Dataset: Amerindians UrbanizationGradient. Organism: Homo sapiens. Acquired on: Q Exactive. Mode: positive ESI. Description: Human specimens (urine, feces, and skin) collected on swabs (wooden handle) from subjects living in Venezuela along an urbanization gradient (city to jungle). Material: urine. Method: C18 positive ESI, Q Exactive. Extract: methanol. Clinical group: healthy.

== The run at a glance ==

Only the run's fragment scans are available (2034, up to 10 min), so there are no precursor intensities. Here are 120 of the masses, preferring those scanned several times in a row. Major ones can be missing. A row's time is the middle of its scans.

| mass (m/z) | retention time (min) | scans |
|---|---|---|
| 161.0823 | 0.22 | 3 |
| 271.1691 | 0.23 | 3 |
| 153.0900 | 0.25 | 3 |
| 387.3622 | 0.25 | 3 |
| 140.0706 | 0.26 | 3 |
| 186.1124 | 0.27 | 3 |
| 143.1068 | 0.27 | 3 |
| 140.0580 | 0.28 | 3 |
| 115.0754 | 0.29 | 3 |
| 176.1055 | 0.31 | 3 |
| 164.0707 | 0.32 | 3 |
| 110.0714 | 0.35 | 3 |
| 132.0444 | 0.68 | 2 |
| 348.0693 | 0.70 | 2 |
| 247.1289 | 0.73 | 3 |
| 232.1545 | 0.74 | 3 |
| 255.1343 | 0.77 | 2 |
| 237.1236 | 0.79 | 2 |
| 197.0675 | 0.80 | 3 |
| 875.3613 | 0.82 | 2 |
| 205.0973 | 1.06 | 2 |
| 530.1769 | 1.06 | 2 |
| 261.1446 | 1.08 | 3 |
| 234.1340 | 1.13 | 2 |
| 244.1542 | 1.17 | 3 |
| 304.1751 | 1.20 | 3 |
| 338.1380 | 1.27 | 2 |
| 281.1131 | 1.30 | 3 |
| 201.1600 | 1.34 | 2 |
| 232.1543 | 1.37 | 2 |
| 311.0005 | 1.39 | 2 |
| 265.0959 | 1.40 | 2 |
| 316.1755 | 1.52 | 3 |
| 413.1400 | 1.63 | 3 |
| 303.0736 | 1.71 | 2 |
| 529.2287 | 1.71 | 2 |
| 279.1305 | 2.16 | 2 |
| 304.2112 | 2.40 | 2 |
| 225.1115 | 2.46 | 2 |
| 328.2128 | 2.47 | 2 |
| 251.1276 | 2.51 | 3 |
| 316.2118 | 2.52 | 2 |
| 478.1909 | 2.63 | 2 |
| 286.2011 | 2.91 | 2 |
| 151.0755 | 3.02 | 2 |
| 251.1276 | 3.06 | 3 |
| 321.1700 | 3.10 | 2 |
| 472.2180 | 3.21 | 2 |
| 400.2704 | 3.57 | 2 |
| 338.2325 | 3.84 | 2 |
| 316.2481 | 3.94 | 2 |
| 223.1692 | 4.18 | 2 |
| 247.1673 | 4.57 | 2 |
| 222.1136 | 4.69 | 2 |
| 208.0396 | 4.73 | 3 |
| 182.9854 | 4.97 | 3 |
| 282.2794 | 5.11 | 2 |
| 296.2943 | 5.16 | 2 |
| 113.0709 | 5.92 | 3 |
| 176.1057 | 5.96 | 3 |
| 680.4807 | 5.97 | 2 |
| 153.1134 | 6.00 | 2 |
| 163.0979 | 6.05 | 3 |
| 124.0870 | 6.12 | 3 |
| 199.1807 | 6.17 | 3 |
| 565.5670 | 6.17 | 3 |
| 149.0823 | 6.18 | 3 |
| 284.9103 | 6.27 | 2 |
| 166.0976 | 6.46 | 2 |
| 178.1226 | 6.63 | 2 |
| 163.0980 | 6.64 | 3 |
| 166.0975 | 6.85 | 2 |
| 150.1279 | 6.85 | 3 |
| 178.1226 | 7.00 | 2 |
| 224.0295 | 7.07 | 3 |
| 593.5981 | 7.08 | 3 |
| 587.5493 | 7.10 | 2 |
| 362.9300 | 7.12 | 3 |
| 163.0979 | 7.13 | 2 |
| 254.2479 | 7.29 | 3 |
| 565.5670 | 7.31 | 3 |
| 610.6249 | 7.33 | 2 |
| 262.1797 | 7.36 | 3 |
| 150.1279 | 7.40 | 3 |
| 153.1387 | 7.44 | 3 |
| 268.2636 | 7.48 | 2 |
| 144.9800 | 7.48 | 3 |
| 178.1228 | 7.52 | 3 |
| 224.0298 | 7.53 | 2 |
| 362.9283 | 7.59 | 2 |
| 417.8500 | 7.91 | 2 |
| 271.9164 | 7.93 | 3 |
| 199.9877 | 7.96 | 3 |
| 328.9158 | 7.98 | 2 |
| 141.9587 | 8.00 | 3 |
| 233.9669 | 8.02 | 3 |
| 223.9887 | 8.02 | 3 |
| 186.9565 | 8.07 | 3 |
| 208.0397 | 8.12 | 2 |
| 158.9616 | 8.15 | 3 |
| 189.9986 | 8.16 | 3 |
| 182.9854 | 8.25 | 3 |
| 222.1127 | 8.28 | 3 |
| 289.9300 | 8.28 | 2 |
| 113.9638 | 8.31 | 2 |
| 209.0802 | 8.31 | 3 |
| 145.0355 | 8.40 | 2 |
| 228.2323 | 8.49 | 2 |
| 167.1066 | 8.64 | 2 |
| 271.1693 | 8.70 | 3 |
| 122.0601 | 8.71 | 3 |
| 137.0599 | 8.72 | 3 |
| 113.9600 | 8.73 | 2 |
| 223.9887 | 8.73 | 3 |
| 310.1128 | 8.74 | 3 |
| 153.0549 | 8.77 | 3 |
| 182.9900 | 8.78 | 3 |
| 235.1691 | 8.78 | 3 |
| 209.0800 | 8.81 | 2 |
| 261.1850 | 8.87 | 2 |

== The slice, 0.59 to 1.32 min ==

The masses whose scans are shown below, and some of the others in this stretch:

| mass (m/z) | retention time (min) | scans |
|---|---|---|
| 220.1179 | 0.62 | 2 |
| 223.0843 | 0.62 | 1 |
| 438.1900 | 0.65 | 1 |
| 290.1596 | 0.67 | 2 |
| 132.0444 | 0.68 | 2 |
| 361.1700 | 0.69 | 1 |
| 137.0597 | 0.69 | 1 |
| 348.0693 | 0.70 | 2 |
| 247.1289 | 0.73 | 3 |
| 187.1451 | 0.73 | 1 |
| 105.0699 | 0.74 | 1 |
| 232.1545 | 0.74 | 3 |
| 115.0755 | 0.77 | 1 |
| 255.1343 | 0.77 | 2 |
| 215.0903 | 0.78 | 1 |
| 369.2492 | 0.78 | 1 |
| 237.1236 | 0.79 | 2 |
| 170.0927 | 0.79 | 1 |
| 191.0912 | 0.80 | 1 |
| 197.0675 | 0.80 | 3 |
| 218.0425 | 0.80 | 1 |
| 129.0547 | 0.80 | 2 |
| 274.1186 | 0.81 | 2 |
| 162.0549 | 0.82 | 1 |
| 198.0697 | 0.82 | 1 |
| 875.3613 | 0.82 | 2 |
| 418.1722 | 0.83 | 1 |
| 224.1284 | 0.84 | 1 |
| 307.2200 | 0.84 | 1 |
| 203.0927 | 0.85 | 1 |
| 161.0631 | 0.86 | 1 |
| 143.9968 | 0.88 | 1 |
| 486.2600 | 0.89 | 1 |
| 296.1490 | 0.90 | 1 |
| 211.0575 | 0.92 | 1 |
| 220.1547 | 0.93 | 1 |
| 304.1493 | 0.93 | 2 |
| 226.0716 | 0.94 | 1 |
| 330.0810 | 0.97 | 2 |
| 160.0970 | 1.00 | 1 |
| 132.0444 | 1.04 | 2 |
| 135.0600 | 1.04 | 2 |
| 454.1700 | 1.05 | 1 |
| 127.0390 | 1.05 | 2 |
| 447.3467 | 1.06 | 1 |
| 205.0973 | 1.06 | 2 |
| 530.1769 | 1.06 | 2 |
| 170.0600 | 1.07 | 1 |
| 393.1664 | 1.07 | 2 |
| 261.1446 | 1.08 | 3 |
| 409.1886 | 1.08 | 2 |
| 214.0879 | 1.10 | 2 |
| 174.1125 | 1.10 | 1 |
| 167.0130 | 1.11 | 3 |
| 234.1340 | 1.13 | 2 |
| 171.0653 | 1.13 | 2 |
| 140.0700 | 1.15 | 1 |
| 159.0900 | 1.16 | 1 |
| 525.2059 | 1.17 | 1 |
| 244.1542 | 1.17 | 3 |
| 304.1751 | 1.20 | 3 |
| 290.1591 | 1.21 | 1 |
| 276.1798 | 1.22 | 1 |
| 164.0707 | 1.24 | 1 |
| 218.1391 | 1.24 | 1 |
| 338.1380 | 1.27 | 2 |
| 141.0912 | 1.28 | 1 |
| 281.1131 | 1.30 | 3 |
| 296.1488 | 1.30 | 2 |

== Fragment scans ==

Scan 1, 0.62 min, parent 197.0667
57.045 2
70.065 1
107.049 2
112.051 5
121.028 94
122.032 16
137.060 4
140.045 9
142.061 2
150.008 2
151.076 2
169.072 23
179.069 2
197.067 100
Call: Composition C7H9N4O3+; not identified further. This scan alone may not settle the call.

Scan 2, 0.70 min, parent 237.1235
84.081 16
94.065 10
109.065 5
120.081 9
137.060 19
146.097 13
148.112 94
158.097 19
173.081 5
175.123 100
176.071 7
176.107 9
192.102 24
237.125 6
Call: Composition C12H17N2O3+; not identified further. (p = 1.00).
Peak formulas, by exact mass:
- m/z 84.081 C5H10N+
- m/z 94.065 C6H8N+
- m/z 109.065 C7H9O+
- m/z 120.081 C8H10N+
- m/z 137.060 C8H9O2+
- m/z 146.097 C10H12N+ (loss of C2H5NO3)
- m/z 148.112 C10H14N+ (loss of C2H3NO3)
- m/z 158.097 C11H12N+ (loss of CH5NO3)
- m/z 175.123 C11H15N2+ (loss of CH2O3)
- m/z 176.071 C10H10NO2+ (loss of C2H7NO)
- m/z 176.107 C11H14NO+ (loss of CH3NO2)
- m/z 192.102 C11H14NO2+ (loss of CH3NO)
- m/z 237.125 C12H17N2O3+ precursor
Chance of each structure for C12H18N2O4 [M+H-H2O]+:
- 0.25 pyrraline, NC(CCCCn1c(C=O)ccc1CO)C(=O)O
- 0.75 not listed

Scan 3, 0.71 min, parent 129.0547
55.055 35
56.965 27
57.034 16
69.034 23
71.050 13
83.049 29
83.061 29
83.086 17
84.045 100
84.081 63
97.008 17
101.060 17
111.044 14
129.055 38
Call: Precursor loses CO to 101.060, CH2O2 to 83.049, C2H4O2 to 69.034, C2H2O3 to 55.055. Fragments with one fitting formula: 111.044 C6H7O2+, 101.060 C5H9O2+, 84.045 C4H6NO+, 83.061 C4H7N2+, 83.049 C5H7O+, 71.050 C4H7O+, 69.034 C4H5O+, 57.034 C3H5O+, 55.055 C4H7+. Formula: undetermined. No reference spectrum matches.

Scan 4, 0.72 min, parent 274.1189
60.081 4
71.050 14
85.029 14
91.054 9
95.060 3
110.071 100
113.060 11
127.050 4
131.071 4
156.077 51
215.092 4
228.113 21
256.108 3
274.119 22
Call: Level 3: C14H15N3O3 | [M+H]+ | O=C(Cc1ccccc1)NC(Cc1cnc[nH]1)C(=O)O or isomer.
Peak formulas, by exact mass:
- m/z 91.054 C7H7+
- m/z 95.060 C5H7N2+
- m/z 110.071 C5H8N3+
- m/z 156.077 C6H10N3O2+
- m/z 228.113 C13H14N3O+ (loss of CH2O2)
- m/z 256.108 C14H14N3O2+ (loss of H2O)
- m/z 274.119 C14H16N3O3+ precursor

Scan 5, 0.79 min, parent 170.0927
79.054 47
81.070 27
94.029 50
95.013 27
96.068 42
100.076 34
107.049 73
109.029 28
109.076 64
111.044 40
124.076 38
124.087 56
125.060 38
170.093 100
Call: C7H12N3O2+; most likely C7H11N3O2 as [M+H]+. No structure assigned. (p = 0.84).
Peak formulas, by exact mass:
- m/z 79.054 C6H7+ (loss of CH5N3O2)
- m/z 81.070 C6H9+ (loss of CH3N3O2)
- m/z 94.029 C5H4NO+ (loss of C2H8N2O)
- m/z 95.013 C5H3O2+ (loss of C2H9N3)
- m/z 100.076 C5H10NO+ (loss of C2H2N2O)
- m/z 109.029 C6H5O2+ (loss of CH7N3)
- m/z 109.076 C6H9N2+ (loss of CH3NO2)
- m/z 111.044 C6H7O2+ (loss of CH5N3)
- m/z 124.087 C6H10N3+ (loss of CH2O2)
- m/z 170.093 C7H12N3O2+ precursor
Chance of each structure for C7H11N3O2 [M+H]+:
- 0.10 1-Methyl-L-histidine, Cn1cnc(CC(N)C(=O)O)c1
- 0.05 Ipronidazole, CC(C)c1ncc([N+](=O)[O-])n1C
- 0.05 3-methylhistidine, Cn1cncc1CC(N)C(=O)O
- 0.80 not listed

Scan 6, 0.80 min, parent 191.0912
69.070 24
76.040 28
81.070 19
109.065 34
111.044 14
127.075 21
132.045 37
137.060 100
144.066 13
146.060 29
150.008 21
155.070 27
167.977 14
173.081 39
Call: C8H15O5+; most likely C8H14O5 as [M+H]+. No structure assigned. (p = 0.77).
Peak formulas, by exact mass:
- m/z 69.070 C5H9+
- m/z 81.070 C6H9+
- m/z 109.065 C7H9O+
- m/z 111.044 C6H7O2+
- m/z 127.075 C7H11O2+ (loss of CH2O2 + H2O)
- m/z 137.060 C8H9O2+ (loss of 3 H2O)
- m/z 155.070 C8H11O3+ (loss of 2 H2O)
- m/z 173.081 C8H13O4+ (loss of H2O)

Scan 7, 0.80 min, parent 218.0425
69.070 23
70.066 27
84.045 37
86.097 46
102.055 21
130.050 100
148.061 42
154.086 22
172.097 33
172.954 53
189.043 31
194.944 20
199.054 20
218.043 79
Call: Tentative composition C9H9NNaO4+. Another ion of the same compound would help confirm this. Some main peaks are unassigned, so the spectrum may be mixed.

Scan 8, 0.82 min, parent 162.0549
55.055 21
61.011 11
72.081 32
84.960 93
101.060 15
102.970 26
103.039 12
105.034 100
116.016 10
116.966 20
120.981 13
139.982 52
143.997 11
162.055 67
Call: Composition C9H8NO2+; not identified further. Some main peaks are unassigned, so the spectrum may be mixed.

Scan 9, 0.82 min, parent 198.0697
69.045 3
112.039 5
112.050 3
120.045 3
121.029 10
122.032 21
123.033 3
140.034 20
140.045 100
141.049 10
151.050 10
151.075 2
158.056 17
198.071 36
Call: C7H9N4O3+; most likely C7H8N4O3 as [M+H]+. No structure assigned. What was isolated is the M+1 isotope of that ion. (p = 0.88)

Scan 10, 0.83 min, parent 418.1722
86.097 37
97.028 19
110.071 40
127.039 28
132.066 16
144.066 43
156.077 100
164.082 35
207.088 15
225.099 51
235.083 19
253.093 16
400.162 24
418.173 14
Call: [M+H]+ of C19H23N5O6; a weak lead is NC(CC(=O)O)C(=O)NC(Cc1cnc[nH]1)C(=O)NC(Cc1ccccc1)C(=O)O or something close to it. (p = 0.52).
Peak formulas, by exact mass:
- m/z 86.097 C5H12N+
- m/z 97.028 C5H5O2+
- m/z 110.071 C5H8N3+
- m/z 127.039 C6H7O3+
- m/z 132.066 C5H10NO3+
- m/z 144.066 C6H10NO3+
- m/z 156.077 C6H10N3O2+
- m/z 164.082 C8H10N3O+
- m/z 207.088 C9H11N4O2+
- m/z 225.099 C9H13N4O3+
- m/z 235.083 C10H11N4O3+
- m/z 253.093 C10H13N4O4+
- m/z 400.162 C19H22N5O5+ (loss of H2O)
- m/z 418.173 C19H24N5O6+ precursor
Chance of each structure for C19H23N5O6 [M+H]+:
- 0.26 NC(CC(=O)O)C(=O)NC(Cc1cnc[nH]1)C(=O)NC(Cc1ccccc1)C(=O)O
- 0.74 not listed

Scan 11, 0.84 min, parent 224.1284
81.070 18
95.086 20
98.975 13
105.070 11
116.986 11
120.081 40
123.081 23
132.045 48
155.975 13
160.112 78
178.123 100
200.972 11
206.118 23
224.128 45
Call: Composition C12H18NO3+; not identified further. (p = 1.00). Class: Carboxylic acids and derivatives.
Peak formulas, by exact mass:
- m/z 81.070 C6H9+
- m/z 95.086 C7H11+
- m/z 105.070 C8H9+
- m/z 120.081 C8H10N+
- m/z 123.081 C8H11O+
- m/z 160.112 C11H14N+ (loss of CH2O2 + H2O)
- m/z 178.123 C11H16NO+ (loss of CH2O2)
- m/z 206.118 C12H16NO2+ (loss of H2O)
- m/z 224.128 C12H18NO3+ precursor

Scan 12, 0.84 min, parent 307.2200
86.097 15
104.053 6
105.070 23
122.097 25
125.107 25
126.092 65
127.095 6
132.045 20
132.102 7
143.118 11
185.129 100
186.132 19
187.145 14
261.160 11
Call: Fragments with one fitting formula: 125.107 C7H13N2+, 122.097 C8H12N+, 105.070 C8H9+, 86.097 C5H12N+. Formula: undetermined. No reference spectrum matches.

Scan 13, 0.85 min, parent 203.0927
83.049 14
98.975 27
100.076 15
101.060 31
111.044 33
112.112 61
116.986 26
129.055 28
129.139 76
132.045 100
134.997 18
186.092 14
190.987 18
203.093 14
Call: Tentative composition C9H15O5+. This scan alone may not settle the call. Some main peaks are unassigned, so the spectrum may be mixed.

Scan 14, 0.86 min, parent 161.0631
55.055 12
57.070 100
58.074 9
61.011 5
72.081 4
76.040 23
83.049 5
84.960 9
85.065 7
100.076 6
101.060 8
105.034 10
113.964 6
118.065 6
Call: Tentative composition C7H13O2S+. Another ion of the same compound would help confirm this. (p = 0.89).
Peak formulas, by exact mass:
- m/z 55.055 C4H7+
- m/z 57.070 C4H9+
- m/z 61.011 C2H5S+
- m/z 83.049 C5H7O+ (loss of C2H6OS)
- m/z 85.065 C5H9O+ (loss of C2H4OS)
- m/z 101.060 C5H9O2+ (loss of C2H4S)

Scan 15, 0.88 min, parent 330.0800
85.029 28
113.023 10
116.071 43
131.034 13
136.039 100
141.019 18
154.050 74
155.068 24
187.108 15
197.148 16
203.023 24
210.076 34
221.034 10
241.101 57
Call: C13H16NO9+; most likely C13H15NO9 as [M+H]+. No structure assigned. (p = 0.82). Class: Organooxygen compounds. This scan alone may not settle the call.
Peak formulas, by exact mass:
- m/z 85.029 C4H5O2+
- m/z 113.023 C5H5O3+
- m/z 116.071 C5H10NO2+
- m/z 131.034 C5H7O4+
- m/z 136.039 C7H6NO2+
- m/z 141.019 C6H5O4+
- m/z 154.050 C7H8NO3+
- m/z 210.076 C10H12NO4+

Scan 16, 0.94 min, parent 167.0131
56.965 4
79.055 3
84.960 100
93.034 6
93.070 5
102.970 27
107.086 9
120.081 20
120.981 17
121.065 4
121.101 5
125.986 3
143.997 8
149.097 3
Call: Reads as inorganic or metal-containing ion. (p = 0.80)

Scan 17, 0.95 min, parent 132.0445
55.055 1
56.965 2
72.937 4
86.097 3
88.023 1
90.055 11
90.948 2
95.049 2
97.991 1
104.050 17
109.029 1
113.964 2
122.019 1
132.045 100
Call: Composition C8H6NO+; not identified further. Another ion of the same compound would help confirm this.

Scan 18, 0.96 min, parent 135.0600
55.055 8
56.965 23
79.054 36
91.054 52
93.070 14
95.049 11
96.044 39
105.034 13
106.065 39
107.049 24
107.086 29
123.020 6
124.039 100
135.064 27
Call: Fragments with one fitting formula: 55.055 C4H7+. Formula: undetermined. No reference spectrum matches.

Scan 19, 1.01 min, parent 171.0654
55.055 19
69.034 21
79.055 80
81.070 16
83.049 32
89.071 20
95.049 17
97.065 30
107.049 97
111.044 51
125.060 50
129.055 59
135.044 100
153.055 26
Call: [M+H]+ of C8H10O4; best candidate, uncertain: 3,4-dihydroxyphenylglycol, OCC(O)c1ccc(O)c(O)c1. (p = 0.62).
Peak formulas, by exact mass:
- m/z 55.055 C4H7+
- m/z 69.034 C4H5O+
- m/z 79.055 C6H7+ (loss of C2H4O4)
- m/z 81.070 C6H9+ (loss of C2H2O4)
- m/z 83.049 C5H7O+ (loss of C3H4O3)
- m/z 95.049 C6H7O+ (loss of C2H4O3)
- m/z 97.065 C6H9O+ (loss of C2H2O3)
- m/z 107.049 C7H7O+ (loss of CH2O2 + H2O)
- m/z 111.044 C6H7O2+ (loss of C2H4O2)
- m/z 125.060 C7H9O2+ (loss of CH2O2)
- m/z 129.055 C6H9O3+ (loss of C2H2O)
- m/z 135.044 C8H7O2+ (loss of 2 H2O)
- m/z 153.055 C8H9O3+ (loss of H2O)
Chance of each structure for C8H10O4 [M+H]+:
- 0.62 3,4-dihydroxyphenylglycol, OCC(O)c1ccc(O)c(O)c1
- 0.08 1,6-Dihydroxy-4-methylcyclohexa-2,4-diene-1-carboxylic acid, CC1=CC(O)C(O)(C(=O)O)C=C1
- 0.04 1,6-dihydroxy-2-methylcyclohexa-2,4-dienecarboxylic acid, CC1=CC=CC(O)C1(O)C(=O)O
- 0.26 not listed

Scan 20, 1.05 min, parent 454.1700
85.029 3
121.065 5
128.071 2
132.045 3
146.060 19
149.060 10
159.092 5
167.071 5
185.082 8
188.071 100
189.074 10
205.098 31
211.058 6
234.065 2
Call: Fragments with one fitting formula: 159.092 C10H11N2+, 121.065 C8H9O+. Formula: undetermined. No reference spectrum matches.

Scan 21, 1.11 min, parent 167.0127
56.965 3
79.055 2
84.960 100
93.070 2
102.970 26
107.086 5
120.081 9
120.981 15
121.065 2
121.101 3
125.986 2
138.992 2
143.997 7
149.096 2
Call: Reads as inorganic or metal-containing ion. (p = 0.80)

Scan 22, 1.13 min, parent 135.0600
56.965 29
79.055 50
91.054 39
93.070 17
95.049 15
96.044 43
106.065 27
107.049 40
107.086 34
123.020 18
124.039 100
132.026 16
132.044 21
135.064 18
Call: Formula: undetermined. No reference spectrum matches.

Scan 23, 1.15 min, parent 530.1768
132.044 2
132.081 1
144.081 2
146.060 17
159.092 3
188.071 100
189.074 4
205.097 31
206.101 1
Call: Formula candidates: C25H28N3O10+ 0.08. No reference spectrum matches.

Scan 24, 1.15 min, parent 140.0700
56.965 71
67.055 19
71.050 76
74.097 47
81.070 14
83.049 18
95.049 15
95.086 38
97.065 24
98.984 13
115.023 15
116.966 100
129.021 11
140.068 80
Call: Precursor loses HNCO to 97.065, CH3NO to 95.049. Fragments with one fitting formula: 97.065 C6H9O+, 83.049 C5H7O+, 81.070 C6H9+, 74.097 C4H12N+, 71.050 C4H7O+, 67.055 C5H7+. Formula: undetermined. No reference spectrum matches.

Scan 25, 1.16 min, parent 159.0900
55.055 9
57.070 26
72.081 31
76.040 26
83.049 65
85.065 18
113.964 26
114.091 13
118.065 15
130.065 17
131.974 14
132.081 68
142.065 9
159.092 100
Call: C10H11N2+; most likely C10H10N2 as [M+H]+. No structure assigned.

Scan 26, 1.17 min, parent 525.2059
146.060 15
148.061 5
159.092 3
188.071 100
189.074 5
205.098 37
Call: Formula candidates: C28H33N2O6S+ 0.19. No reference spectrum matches.

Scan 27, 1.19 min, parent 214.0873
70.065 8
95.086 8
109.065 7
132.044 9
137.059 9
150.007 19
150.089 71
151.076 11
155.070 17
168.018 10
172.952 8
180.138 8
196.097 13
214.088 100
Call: Tentative composition C8H17NNaO2S+. Another ion of the same compound would help confirm this.

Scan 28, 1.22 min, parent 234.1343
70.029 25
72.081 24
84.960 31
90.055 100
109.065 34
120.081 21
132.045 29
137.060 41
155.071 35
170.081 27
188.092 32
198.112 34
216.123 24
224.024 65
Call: Tentative composition C10H20NO5+. (p = 0.70).
Peak formulas, by exact mass:
- m/z 70.029 C3H4NO+
- m/z 72.081 C4H10N+
- m/z 90.055 C3H8NO2+
- m/z 109.065 C7H9O+
- m/z 120.081 C8H10N+
- m/z 132.045 C8H6NO+
- m/z 137.060 C8H9O2+
- m/z 155.071 C8H11O3+
- m/z 170.081 C8H12NO3+
- m/z 188.092 C8H14NO4+ (loss of C2H6O)
- m/z 198.112 C10H16NO3+ (loss of 2 H2O)
- m/z 216.123 C10H18NO4+ (loss of H2O)
Chance of each structure for C10H19NO5 [M+H]+:
- 0.20 CC(O)C(C)(C)C(O)C(=O)NCCC(=O)O
- 0.80 not listed

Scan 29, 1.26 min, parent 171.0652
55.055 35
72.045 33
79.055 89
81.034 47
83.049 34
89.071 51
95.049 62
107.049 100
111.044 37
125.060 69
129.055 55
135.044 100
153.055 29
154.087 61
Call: [M+H]+ of C8H10O4; best candidate, uncertain: 3,4-dihydroxyphenylglycol, OCC(O)c1ccc(O)c(O)c1. (p = 0.61).
Peak formulas, by exact mass:
- m/z 55.055 C4H7+
- m/z 79.055 C6H7+ (loss of C2H4O4)
- m/z 81.034 C5H5O+ (loss of C3H6O3)
- m/z 83.049 C5H7O+ (loss of C3H4O3)
- m/z 95.049 C6H7O+ (loss of C2H4O3)
- m/z 107.049 C7H7O+ (loss of CH2O2 + H2O)
- m/z 111.044 C6H7O2+ (loss of C2H4O2)
- m/z 125.060 C7H9O2+ (loss of CH2O2)
- m/z 129.055 C6H9O3+ (loss of C2H2O)
- m/z 135.044 C8H7O2+ (loss of 2 H2O)
- m/z 153.055 C8H9O3+ (loss of H2O)
Chance of each structure for C8H10O4 [M+H]+:
- 0.61 3,4-dihydroxyphenylglycol, OCC(O)c1ccc(O)c(O)c1
- 0.08 1,6-Dihydroxy-4-methylcyclohexa-2,4-diene-1-carboxylic acid, CC1=CC(O)C(O)(C(=O)O)C=C1
- 0.04 1,6-dihydroxy-2-methylcyclohexa-2,4-dienecarboxylic acid, CC1=CC=CC(O)C1(O)C(=O)O
- 0.27 not listed

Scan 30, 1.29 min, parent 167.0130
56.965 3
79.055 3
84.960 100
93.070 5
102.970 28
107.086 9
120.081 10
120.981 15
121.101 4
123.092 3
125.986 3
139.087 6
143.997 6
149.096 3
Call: Reads as inorganic or metal-containing ion. (p = 0.80)

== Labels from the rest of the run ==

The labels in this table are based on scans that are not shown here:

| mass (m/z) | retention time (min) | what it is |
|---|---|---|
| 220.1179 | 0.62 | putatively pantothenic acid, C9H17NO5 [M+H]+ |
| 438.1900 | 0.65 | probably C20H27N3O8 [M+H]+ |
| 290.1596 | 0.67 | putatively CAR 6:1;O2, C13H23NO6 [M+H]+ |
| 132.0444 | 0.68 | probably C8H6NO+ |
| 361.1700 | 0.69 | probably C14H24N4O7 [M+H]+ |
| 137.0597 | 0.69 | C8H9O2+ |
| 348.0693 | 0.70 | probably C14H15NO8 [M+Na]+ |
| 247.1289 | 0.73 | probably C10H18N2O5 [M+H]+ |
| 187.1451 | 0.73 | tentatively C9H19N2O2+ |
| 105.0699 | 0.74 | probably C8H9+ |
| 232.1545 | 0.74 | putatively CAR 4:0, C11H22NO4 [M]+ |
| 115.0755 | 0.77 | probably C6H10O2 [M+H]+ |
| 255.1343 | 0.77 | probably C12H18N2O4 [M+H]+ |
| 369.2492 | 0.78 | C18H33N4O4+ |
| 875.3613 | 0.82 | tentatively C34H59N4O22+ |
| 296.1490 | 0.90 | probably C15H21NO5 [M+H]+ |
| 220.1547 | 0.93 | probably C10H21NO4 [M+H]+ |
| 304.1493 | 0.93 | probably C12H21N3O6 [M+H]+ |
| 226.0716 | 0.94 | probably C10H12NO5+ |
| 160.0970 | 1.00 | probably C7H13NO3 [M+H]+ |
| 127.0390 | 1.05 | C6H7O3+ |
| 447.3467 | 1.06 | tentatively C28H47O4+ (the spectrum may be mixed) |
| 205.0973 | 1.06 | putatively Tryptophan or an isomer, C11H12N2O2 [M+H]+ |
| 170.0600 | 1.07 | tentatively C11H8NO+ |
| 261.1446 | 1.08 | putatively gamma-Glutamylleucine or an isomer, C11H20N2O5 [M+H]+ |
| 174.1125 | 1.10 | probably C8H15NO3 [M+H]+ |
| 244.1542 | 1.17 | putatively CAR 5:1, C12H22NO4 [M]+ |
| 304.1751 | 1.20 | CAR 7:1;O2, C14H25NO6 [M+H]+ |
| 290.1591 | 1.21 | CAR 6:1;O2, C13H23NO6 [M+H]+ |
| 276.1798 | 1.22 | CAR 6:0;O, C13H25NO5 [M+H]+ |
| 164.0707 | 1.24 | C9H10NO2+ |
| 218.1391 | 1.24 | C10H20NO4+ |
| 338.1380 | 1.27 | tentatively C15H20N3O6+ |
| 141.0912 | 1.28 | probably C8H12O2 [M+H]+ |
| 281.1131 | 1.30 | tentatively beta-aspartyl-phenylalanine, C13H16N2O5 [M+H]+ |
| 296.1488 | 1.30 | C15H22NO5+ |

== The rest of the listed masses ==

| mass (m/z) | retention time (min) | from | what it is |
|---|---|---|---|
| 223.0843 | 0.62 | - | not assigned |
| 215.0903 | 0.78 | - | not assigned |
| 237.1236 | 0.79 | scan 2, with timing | probably [M+H-H2O]+ of the molecule that gives 255.1343 (C12H18N2O4) |
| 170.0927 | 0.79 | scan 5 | probably C7H11N3O2 [M+H]+ |
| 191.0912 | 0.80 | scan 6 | probably C8H14O5 [M+H]+ |
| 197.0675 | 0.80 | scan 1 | probably C7H9N4O3+ |
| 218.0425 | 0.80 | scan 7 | tentatively C9H9NNaO4+ (the spectrum may be mixed) |
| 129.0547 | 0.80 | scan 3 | not assigned |
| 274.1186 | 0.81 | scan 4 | tentatively O=C(Cc1ccccc1)NC(Cc1cnc[nH]1)C(=O)O or an isomer, C14H15N3O3 [M+H]+ |
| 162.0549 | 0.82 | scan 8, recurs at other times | probably C9H8NO2+ (the spectrum may be mixed) (perhaps background, or a peak's tail) |
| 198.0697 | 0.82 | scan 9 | perhaps an isotope peak of C7H9N4O3+ |
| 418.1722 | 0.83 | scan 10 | tentatively NC(CC(=O)O)C(=O)NC(Cc1cnc[nH]1)C(=O)NC(Cc1ccccc1)C(=O)O or an isomer, C19H23N5O6 [M+H]+ |
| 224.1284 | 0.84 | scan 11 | C12H18NO3+ |
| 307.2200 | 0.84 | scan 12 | not assigned |
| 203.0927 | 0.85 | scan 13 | tentatively C9H15O5+ (the spectrum may be mixed) |
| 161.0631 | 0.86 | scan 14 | tentatively C7H13O2S+ |
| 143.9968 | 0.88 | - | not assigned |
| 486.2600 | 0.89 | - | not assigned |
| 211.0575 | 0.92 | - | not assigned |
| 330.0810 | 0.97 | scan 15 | probably C13H15NO9 [M+H]+ |
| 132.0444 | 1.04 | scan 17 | probably C8H6NO+ |
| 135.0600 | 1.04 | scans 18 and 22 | not assigned |
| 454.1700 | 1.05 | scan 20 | not assigned |
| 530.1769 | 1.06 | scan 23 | not assigned |
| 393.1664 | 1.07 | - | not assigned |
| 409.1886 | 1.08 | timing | probably [2M+H]+ of the molecule that gives 205.0973 (putatively Tryptophan or an isomer) |
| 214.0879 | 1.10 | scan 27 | tentatively C8H17NNaO2S+ |
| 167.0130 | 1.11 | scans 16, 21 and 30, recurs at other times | probably an inorganic or metal-containing ion (perhaps background, or a peak's tail) |
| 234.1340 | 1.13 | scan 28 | tentatively C10H20NO5+ |
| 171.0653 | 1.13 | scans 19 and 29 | tentatively 3,4-dihydroxyphenylglycol, C8H10O4 [M+H]+ |
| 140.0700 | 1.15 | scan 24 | not assigned |
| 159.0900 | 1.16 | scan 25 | probably C10H10N2 [M+H]+ |
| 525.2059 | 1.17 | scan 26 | not assigned |

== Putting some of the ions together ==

- At 0.77 min, 2 masses probably come from one molecule, C12H18N2O4: 255.1343 [M+H]+ and 237.1236 [M+H-H2O]+.
- At 1.06 min, 2 masses probably come from one molecule, putatively Tryptophan or an isomer (C11H12N2O2): 205.0973 [M+H]+ and 409.1886 [2M+H]+.